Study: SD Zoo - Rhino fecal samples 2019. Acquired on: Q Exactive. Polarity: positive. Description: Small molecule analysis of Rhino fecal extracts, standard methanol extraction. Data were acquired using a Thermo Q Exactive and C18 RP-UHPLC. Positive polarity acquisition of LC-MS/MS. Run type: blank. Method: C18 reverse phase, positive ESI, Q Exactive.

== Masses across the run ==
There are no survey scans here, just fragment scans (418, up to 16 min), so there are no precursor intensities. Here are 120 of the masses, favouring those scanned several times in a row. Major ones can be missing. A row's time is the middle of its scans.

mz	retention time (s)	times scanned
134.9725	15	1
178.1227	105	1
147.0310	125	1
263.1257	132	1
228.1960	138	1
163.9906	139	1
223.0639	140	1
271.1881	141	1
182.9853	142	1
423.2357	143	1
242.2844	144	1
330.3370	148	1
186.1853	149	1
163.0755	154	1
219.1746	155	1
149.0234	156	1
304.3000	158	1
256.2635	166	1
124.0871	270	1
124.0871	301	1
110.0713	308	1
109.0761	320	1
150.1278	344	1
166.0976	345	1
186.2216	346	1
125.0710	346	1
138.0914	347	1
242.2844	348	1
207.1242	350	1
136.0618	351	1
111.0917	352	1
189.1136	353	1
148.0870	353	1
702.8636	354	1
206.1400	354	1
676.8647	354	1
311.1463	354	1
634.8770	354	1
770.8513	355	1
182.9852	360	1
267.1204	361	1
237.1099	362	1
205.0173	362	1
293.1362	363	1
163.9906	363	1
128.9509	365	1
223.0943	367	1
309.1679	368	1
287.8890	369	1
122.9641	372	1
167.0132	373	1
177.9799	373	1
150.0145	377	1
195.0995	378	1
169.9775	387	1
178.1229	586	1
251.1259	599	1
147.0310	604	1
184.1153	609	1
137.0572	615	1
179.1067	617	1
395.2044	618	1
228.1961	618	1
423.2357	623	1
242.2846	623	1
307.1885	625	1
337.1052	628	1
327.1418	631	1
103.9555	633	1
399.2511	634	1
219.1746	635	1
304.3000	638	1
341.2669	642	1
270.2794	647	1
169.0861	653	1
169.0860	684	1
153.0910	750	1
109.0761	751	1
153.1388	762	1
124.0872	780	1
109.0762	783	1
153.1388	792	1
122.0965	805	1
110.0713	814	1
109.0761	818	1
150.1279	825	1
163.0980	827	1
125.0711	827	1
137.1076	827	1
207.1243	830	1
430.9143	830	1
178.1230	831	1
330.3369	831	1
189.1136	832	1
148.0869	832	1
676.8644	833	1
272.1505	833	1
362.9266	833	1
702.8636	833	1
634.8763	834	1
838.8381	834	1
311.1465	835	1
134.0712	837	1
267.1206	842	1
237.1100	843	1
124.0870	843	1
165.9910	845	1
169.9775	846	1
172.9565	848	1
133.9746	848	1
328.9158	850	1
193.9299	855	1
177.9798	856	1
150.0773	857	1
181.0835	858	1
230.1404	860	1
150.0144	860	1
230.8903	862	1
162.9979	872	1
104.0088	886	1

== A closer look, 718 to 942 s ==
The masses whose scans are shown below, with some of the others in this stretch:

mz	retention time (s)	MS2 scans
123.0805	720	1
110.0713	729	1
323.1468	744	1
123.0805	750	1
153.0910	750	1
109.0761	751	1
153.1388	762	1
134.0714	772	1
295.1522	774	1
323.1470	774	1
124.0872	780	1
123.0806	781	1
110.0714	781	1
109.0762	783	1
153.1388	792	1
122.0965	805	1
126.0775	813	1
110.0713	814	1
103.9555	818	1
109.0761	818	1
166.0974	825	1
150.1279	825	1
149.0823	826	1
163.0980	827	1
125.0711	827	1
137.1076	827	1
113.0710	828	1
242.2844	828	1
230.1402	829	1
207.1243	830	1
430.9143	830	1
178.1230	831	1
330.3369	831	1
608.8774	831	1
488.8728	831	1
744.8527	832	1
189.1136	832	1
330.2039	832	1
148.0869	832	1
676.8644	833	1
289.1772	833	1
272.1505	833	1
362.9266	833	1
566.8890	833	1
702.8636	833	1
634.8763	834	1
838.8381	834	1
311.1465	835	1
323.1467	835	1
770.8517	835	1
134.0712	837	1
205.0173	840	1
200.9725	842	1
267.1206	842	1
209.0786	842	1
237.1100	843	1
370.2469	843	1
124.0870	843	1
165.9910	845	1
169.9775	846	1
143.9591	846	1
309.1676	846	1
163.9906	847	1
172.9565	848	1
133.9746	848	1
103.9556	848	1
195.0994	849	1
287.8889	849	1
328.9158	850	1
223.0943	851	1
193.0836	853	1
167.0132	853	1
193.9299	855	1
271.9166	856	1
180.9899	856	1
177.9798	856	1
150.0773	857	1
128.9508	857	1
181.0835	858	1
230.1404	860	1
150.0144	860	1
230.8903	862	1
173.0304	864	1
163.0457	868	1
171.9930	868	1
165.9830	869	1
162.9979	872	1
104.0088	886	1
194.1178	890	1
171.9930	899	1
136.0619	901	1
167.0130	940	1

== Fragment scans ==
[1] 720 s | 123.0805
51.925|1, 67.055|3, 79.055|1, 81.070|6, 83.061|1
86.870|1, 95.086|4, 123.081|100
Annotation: C8H11O+; most likely C8H10O as [M+H]+. No structure assigned. Estimated probability 0.98.
Peak assignments: 123.081 precursor | 95.086 C7H11+ (CO lost) | 81.070 C6H9+ (C2H2O lost) | 79.055 C6H7+ (C2H4O lost) | 67.055 C5H7+ (C3H4O lost)
Ranked candidates for C8H10O [M+H]+: 3,4-Xylenol, Cc1ccc(O)cc1C: 8% | 2,6-Xylenol, Cc1cccc(C)c1O: 6% | 4-Ethylphenol, CCc1ccc(O)cc1: 5% | 2,4-dimethylphenol, Cc1ccc(O)c(C)c1: 4% | 2,3-dimethylphenol, Cc1cccc(O)c1C: 4% | something else: 73%

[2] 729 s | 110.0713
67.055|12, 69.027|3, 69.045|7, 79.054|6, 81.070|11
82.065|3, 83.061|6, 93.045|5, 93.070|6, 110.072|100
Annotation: Composition C5H8N3+; not identified further.

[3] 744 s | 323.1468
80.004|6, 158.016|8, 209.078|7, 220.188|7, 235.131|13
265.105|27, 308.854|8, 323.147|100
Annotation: Ion formula probably C15H24NaO6+. Estimated probability 0.73.
Peak assignments: 323.147 precursor | 265.105 C12H18NaO5+ (C3H6O lost) | 235.131 C12H20NaO3+ (C3H4O3 lost) | 209.078 C9H14NaO4+ (C6H10O2 lost)

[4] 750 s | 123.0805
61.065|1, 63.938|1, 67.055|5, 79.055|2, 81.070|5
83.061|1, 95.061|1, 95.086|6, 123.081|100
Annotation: C8H11O+; most likely C8H10O as [M+H]+. No structure assigned. Estimated probability 0.98. Likely class: Phenols.
Peak assignments: 123.081 precursor | 95.086 C7H11+ (CO lost) | 81.070 C6H9+ (C2H2O lost) | 79.055 C6H7+ (C2H4O lost) | 67.055 C5H7+ (C3H4O lost)
Ranked candidates for C8H10O [M+H]+: 3,4-Xylenol, Cc1ccc(O)cc1C: 8% | 2,6-Xylenol, Cc1cccc(C)c1O: 6% | 4-Ethylphenol, CCc1ccc(O)cc1: 5% | 2,4-dimethylphenol, Cc1ccc(O)c(C)c1: 4% | 2,3-dimethylphenol, Cc1cccc(O)c1C: 4% | something else: 73%

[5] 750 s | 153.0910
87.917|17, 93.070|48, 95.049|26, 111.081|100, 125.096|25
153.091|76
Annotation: C9H13O2+; most likely C9H12O2 as [M+H]+. No structure assigned. Estimated probability 0.77.
Peak assignments: 153.091 precursor | 125.096 C8H13O+ (CO lost) | 111.081 C7H11O+ (C2H2O lost) | 95.049 C6H7O+ (C3H6O lost) | 93.070 C7H9+ (C2H4O2 lost)
Ranked candidates for C9H12O2 [M+H]+: CC1C(=O)C(C)C2C=CC1O2: 28% | 2-bicyclo[4.1.0]hept-2-enyl acetate, CC(=O)OC1=CCCC2CC12: 5% | [(1R,5S,6S)-6-methyl-2-bicyclo[3.1.0]hex-2-enyl] acetate, CC(=O)OC1=CCC2C(C)C12: 4% | something else: 63%

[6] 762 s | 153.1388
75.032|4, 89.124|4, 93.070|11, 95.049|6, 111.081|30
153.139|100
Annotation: Ion formula probably C9H17N2+.

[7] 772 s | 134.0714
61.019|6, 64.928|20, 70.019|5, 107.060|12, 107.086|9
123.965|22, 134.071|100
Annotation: Composition C7H8N3+; not identified further.

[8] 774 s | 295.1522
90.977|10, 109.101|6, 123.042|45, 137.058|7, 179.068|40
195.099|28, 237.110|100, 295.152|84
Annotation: C14H24NaO5+; most likely C14H24O5 as [M+Na]+. No structure assigned. Estimated probability 0.82.
Peak assignments: 295.152 precursor | 237.110 C11H18NaO4+ (C3H6O lost) | 195.099 C9H16NaO3+ (C5H8O2 lost) | 179.068 C8H12NaO3+ (C6H12O2 lost) | 137.058 C6H10NaO2+ (C8H14O3 lost) | 123.042 C5H8NaO2+ (C9H16O3 lost) | 109.101 C8H13+ (C6H11NaO5 lost)
Ranked candidates for C14H24O5 [M+Na]+: CC(CC1COC(C)(C)O1)C1OC(C)(C)OC1C=O: 5% | CC=CC1OC(C)(C)OC1C(O)C1COC(C)(C)O1: 5% | something else: 90%

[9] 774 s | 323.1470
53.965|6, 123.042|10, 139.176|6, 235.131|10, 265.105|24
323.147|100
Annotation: Ion formula probably C15H24NaO6+. Estimated probability 0.89.
Peak assignments: 323.147 precursor | 265.105 C12H18NaO5+ (C3H6O lost) | 235.131 C12H20NaO3+ (C3H4O3 lost) | 123.042 C5H8NaO2+

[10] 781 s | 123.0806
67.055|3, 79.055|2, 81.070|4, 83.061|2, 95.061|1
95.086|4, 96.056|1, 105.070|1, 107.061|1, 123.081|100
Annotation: Composition C8H11O+; not identified further. Estimated probability 1.00. Likely class: Phenols.
Peak assignments: 123.081 precursor | 105.070 C8H9+ (H2O lost) | 95.086 C7H11+ (CO lost) | 81.070 C6H9+ (C2H2O lost) | 79.055 C6H7+ (C2H4O lost) | 67.055 C5H7+ (C3H4O lost)

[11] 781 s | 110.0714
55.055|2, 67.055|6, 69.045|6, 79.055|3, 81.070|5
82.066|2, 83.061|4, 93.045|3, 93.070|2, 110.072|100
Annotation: Composition C5H8N3+; not identified further.

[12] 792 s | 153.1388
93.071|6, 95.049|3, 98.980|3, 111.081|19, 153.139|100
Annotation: Ion formula probably C9H17N2+.

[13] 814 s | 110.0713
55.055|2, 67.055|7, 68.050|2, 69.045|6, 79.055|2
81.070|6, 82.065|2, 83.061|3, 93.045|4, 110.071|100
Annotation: Composition C5H8N3+; not identified further. Estimated probability 1.00.
Peak assignments: 110.071 precursor | 93.045 C5H5N2+ (NH3 lost) | 83.061 C4H7N2+ (HCN lost) | 69.045 C3H5N2+ (C2H3N lost) | 68.050 C4H6N+ (CH2N2 lost) | 55.055 C4H7+ (CHN3 lost)

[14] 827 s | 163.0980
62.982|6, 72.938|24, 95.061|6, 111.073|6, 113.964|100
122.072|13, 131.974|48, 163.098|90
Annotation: Ion formula probably C8H11N4+. This spectrum alone may not be enough to confirm it.

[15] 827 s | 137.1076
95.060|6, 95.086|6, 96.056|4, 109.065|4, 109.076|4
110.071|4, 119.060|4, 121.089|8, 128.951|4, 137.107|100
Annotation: C8H13N2+; most likely C8H12N2 as [M+H]+. No structure assigned. Estimated probability 0.77.
Peak assignments: 137.107 precursor | 121.089 C8H11N+• | 109.076 C6H9N2+ (C2H4 lost) | 95.086 C7H11+ (CH2N2 lost) | 95.060 C5H7N2+ (C3H6 lost)
Ranked candidates for C8H12N2 [M+H]+: 2-Methyl-3-propylpyrazine, CCCc1nccnc1C: 12% | something else: 88%

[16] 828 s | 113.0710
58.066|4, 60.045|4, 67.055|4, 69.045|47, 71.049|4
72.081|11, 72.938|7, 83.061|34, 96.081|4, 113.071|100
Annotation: C5H9N2O+; most likely C5H8N2O as [M+H]+. No structure assigned. Estimated probability 0.86.
Peak assignments: 113.071 precursor | 83.061 C4H7N2+ (CH2O lost) | 71.049 C4H7O+ (CH2N2 lost) | 69.045 C3H5N2+ (C2H4O lost) | 60.045 C2H6NO+ (C3H3N lost) | 58.066 C3H8N+ (C2HNO lost)

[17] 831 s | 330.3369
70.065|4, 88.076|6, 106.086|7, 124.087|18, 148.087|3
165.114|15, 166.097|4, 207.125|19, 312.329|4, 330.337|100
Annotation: Ion formula probably C20H44NO2+. This spectrum alone may not be enough to confirm it.

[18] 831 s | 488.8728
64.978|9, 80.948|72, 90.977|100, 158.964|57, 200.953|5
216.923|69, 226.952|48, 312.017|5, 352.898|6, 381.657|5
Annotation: Likely inorganic or metal-containing ion. Estimated probability 0.80.

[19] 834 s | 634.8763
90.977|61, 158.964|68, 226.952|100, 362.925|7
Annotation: Likely salt cluster ion. Estimated probability 0.80.

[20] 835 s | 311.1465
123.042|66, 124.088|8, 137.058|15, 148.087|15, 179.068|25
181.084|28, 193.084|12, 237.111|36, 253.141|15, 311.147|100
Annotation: C14H24NaO6+; most likely C14H24O6 as [M+Na]+. No structure assigned. Estimated probability 0.77.
Peak assignments: 311.147 precursor | 253.141 C12H22NaO4+ (C2H2O2 lost) | 237.111 C11H18NaO4+ (C3H6O2 lost) | 193.084 C9H14NaO3+ (C5H10O3 lost) | 181.084 C8H14NaO3+ (C6H10O3 lost) | 179.068 C8H12NaO3+ (C6H12O3 lost) | 137.058 C6H10NaO2+ (C8H14O4 lost) | 123.042 C5H8NaO2+ (C9H16O4 lost)

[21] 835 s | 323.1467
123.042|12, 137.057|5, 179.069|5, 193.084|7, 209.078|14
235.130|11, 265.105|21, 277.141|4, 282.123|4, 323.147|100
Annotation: C15H24NaO6+; most likely C15H24O6 as [M+Na]+. No structure assigned. Estimated probability 0.84.
Peak assignments: 323.147 precursor | 277.141 C14H22NaO4+ (CH2O2 lost) | 265.105 C12H18NaO5+ (C3H6O lost) | 235.130 C12H20NaO3+ (C3H4O3 lost) | 209.078 C9H14NaO4+ (C6H10O2 lost) | 193.084 C9H14NaO3+ (C6H10O3 lost) | 179.069 C8H12NaO3+ (C7H12O3 lost) | 137.057 C6H10NaO2+ (C9H14O4 lost) | 123.042 C5H8NaO2+

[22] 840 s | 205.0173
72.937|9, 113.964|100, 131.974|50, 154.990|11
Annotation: Likely inorganic or metal-containing ion. Estimated probability 0.80.

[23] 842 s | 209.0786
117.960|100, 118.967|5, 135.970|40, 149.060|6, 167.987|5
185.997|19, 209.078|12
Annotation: Composition C9H14NaO4+; not identified further. May be an in-source fragment. Some main peaks are unassigned, so the spectrum may be mixed.

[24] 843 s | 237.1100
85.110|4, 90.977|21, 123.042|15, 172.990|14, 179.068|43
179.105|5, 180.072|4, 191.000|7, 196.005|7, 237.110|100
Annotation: C11H18NaO4+; most likely C11H18O4 as [M+Na]+. No structure assigned. Estimated probability 0.74.
Peak assignments: 237.110 precursor | 179.105 C9H16NaO2+ (C2H2O2 lost) | 179.068 C8H12NaO3+ (C3H6O lost) | 123.042 C5H8NaO2+ (C6H10O2 lost)

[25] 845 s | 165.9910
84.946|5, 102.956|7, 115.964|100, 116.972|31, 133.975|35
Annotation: Likely inorganic or metal-containing ion. Estimated probability 0.80.

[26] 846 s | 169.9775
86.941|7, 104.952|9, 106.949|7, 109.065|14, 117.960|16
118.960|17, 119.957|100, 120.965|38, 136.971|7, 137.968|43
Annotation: Likely inorganic or metal-containing ion. Estimated probability 0.80.

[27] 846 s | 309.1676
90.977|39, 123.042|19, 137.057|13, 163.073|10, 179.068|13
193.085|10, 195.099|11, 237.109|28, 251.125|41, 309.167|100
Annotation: Ion formula probably C15H26NaO5+. Estimated probability 0.51.
Peak assignments: 309.167 precursor | 251.125 C12H20NaO4+ (C3H6O lost) | 237.109 C11H18NaO4+ (C4H8O lost) | 195.099 C9H16NaO3+ (C6H10O2 lost) | 193.085 C9H14NaO3+ (C6H12O2 lost) | 179.068 C8H12NaO3+ (C7H14O2 lost) | 163.073 C8H12NaO2+ (C7H14O3 lost) | 137.057 C6H10NaO2+ (C9H16O3 lost) | 123.042 C5H8NaO2+ (C10H18O3 lost)

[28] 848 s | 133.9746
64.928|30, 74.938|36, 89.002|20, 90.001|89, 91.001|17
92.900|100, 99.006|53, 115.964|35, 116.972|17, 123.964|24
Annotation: Likely inorganic or metal-containing ion. Estimated probability 0.80.

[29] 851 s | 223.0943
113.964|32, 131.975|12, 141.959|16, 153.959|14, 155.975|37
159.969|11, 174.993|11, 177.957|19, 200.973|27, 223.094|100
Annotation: Likely inorganic or metal-containing ion. Estimated probability 0.80.

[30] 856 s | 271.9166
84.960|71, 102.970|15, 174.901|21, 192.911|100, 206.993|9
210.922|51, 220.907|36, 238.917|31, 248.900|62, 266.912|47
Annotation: Likely inorganic or metal-containing ion. Estimated probability 0.80.

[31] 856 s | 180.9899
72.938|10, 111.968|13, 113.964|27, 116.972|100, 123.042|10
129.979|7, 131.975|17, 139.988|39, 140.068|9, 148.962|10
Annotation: Likely inorganic or metal-containing ion. Estimated probability 0.80.

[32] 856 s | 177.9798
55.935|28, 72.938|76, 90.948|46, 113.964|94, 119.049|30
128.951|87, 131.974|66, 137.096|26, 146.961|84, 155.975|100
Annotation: Likely inorganic or metal-containing ion. Estimated probability 0.80.

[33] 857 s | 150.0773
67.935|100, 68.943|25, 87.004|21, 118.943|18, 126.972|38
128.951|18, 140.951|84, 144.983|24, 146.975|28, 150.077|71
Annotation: Likely inorganic or metal-containing ion. Estimated probability 0.80.

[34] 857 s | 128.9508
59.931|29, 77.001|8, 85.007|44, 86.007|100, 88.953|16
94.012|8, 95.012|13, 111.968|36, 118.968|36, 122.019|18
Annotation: Likely inorganic or metal-containing ion. A better scan would help confirm this. Estimated probability 0.78.

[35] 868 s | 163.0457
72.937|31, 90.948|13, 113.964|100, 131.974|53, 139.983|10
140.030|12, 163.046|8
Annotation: Likely inorganic or metal-containing ion. Estimated probability 0.80.

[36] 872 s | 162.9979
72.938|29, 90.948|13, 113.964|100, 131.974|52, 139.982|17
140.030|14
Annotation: Likely inorganic or metal-containing ion. Estimated probability 0.80.

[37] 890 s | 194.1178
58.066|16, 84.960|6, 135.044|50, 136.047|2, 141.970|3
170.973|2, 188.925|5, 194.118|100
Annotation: Tentatively (4-carboxyphenyl)methyl-trimethylazanium, C[N+](C)(C)Cc1ccc(C(=O)O)cc1 (C11H16NO2, [M]+). Estimated probability 0.56.
Peak assignments: 194.118 precursor | 135.044 C8H7O2+ (C3H9N lost) | 58.066 C3H8N+ (C8H8O2 lost)
Ranked candidates for C11H16NO2 [M]+: (4-carboxyphenyl)methyl-trimethylazanium, C[N+](C)(C)Cc1ccc(C(=O)O)cc1: 56% | (3-carboxyphenyl)methyl-trimethylazanium, C[N+](C)(C)Cc1cccc(C(=O)O)c1: 6% | something else: 38%

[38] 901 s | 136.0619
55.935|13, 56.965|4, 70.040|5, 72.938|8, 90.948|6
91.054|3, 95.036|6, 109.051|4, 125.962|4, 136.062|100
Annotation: Ion formula probably C5H6N5+.

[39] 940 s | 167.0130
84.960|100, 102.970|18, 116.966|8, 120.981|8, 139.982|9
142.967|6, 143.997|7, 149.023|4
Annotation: Likely inorganic or metal-containing ion. Estimated probability 0.80.

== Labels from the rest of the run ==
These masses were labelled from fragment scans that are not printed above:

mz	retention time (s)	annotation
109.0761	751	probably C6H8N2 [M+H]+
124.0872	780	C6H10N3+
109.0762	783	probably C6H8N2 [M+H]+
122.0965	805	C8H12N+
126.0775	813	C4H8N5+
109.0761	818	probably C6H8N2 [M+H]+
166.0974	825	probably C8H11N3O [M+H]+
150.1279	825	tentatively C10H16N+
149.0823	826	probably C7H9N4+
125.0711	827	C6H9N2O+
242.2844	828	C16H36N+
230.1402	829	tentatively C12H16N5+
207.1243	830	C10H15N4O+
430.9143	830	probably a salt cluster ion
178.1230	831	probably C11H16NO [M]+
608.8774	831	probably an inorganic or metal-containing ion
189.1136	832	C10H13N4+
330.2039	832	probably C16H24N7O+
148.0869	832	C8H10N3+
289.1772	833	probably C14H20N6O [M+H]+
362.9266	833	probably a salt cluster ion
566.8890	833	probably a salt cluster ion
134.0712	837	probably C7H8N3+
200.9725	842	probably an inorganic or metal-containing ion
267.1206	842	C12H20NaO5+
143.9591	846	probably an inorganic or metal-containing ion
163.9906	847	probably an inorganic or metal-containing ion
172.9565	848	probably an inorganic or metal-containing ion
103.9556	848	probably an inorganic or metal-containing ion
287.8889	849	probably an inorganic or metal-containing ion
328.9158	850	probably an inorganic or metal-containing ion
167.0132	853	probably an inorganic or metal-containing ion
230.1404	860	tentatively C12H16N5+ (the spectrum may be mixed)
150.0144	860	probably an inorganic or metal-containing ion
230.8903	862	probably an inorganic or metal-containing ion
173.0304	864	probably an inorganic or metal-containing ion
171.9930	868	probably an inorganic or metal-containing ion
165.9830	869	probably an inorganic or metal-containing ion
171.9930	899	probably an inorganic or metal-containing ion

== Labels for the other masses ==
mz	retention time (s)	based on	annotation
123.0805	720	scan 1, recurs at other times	probably C8H10O [M+H]+ (perhaps background, or a peak's tail)
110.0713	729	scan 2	probably C5H8N3+
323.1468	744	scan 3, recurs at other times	tentatively C15H24NaO6+ (perhaps background, or a peak's tail)
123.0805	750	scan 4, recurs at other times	probably C8H10O [M+H]+ (perhaps background, or a peak's tail)
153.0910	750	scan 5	probably C9H12O2 [M+H]+
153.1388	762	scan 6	tentatively C9H17N2+
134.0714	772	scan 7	probably C7H8N3+
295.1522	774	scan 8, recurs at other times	probably C14H24O5 [M+Na]+ (perhaps background, or a peak's tail)
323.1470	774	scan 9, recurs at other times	tentatively C15H24NaO6+ (perhaps background, or a peak's tail)
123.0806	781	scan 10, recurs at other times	C8H11O+ (perhaps background, or a peak's tail)
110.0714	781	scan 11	probably C5H8N3+
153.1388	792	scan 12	tentatively C9H17N2+
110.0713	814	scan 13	C5H8N3+
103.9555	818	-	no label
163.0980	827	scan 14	tentatively C8H11N4+
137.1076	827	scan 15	probably C8H12N2 [M+H]+
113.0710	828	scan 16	probably C5H8N2O [M+H]+
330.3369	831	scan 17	tentatively C20H44NO2+
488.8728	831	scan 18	probably an inorganic or metal-containing ion
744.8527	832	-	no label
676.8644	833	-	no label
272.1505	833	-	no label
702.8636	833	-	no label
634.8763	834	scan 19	probably a salt cluster ion
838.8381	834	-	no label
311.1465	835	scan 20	probably C14H24O6 [M+Na]+
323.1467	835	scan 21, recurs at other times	probably C15H24O6 [M+Na]+ (perhaps background, or a peak's tail)
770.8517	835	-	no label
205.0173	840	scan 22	probably an inorganic or metal-containing ion
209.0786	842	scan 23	probably C9H14NaO4+ (the spectrum may be mixed)
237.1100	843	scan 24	probably C11H18O4 [M+Na]+
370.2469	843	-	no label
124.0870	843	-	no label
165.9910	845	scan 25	probably an inorganic or metal-containing ion
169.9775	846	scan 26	probably an inorganic or metal-containing ion
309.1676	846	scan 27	tentatively C15H26NaO5+
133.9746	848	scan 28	probably an inorganic or metal-containing ion
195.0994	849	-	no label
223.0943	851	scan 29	probably an inorganic or metal-containing ion
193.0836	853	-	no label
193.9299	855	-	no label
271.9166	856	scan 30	probably an inorganic or metal-containing ion
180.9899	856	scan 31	probably an inorganic or metal-containing ion
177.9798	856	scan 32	probably an inorganic or metal-containing ion
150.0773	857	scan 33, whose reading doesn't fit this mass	no label
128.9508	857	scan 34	probably an inorganic or metal-containing ion
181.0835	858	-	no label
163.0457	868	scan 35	probably an inorganic or metal-containing ion
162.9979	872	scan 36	probably an inorganic or metal-containing ion
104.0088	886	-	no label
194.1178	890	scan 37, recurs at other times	tentatively (4-carboxyphenyl)methyl-trimethylazanium, C11H16NO2 [M]+, usually a lab contaminant (perhaps background, or a peak's tail)
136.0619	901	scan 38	tentatively C5H6N5+
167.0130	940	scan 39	probably an inorganic or metal-containing ion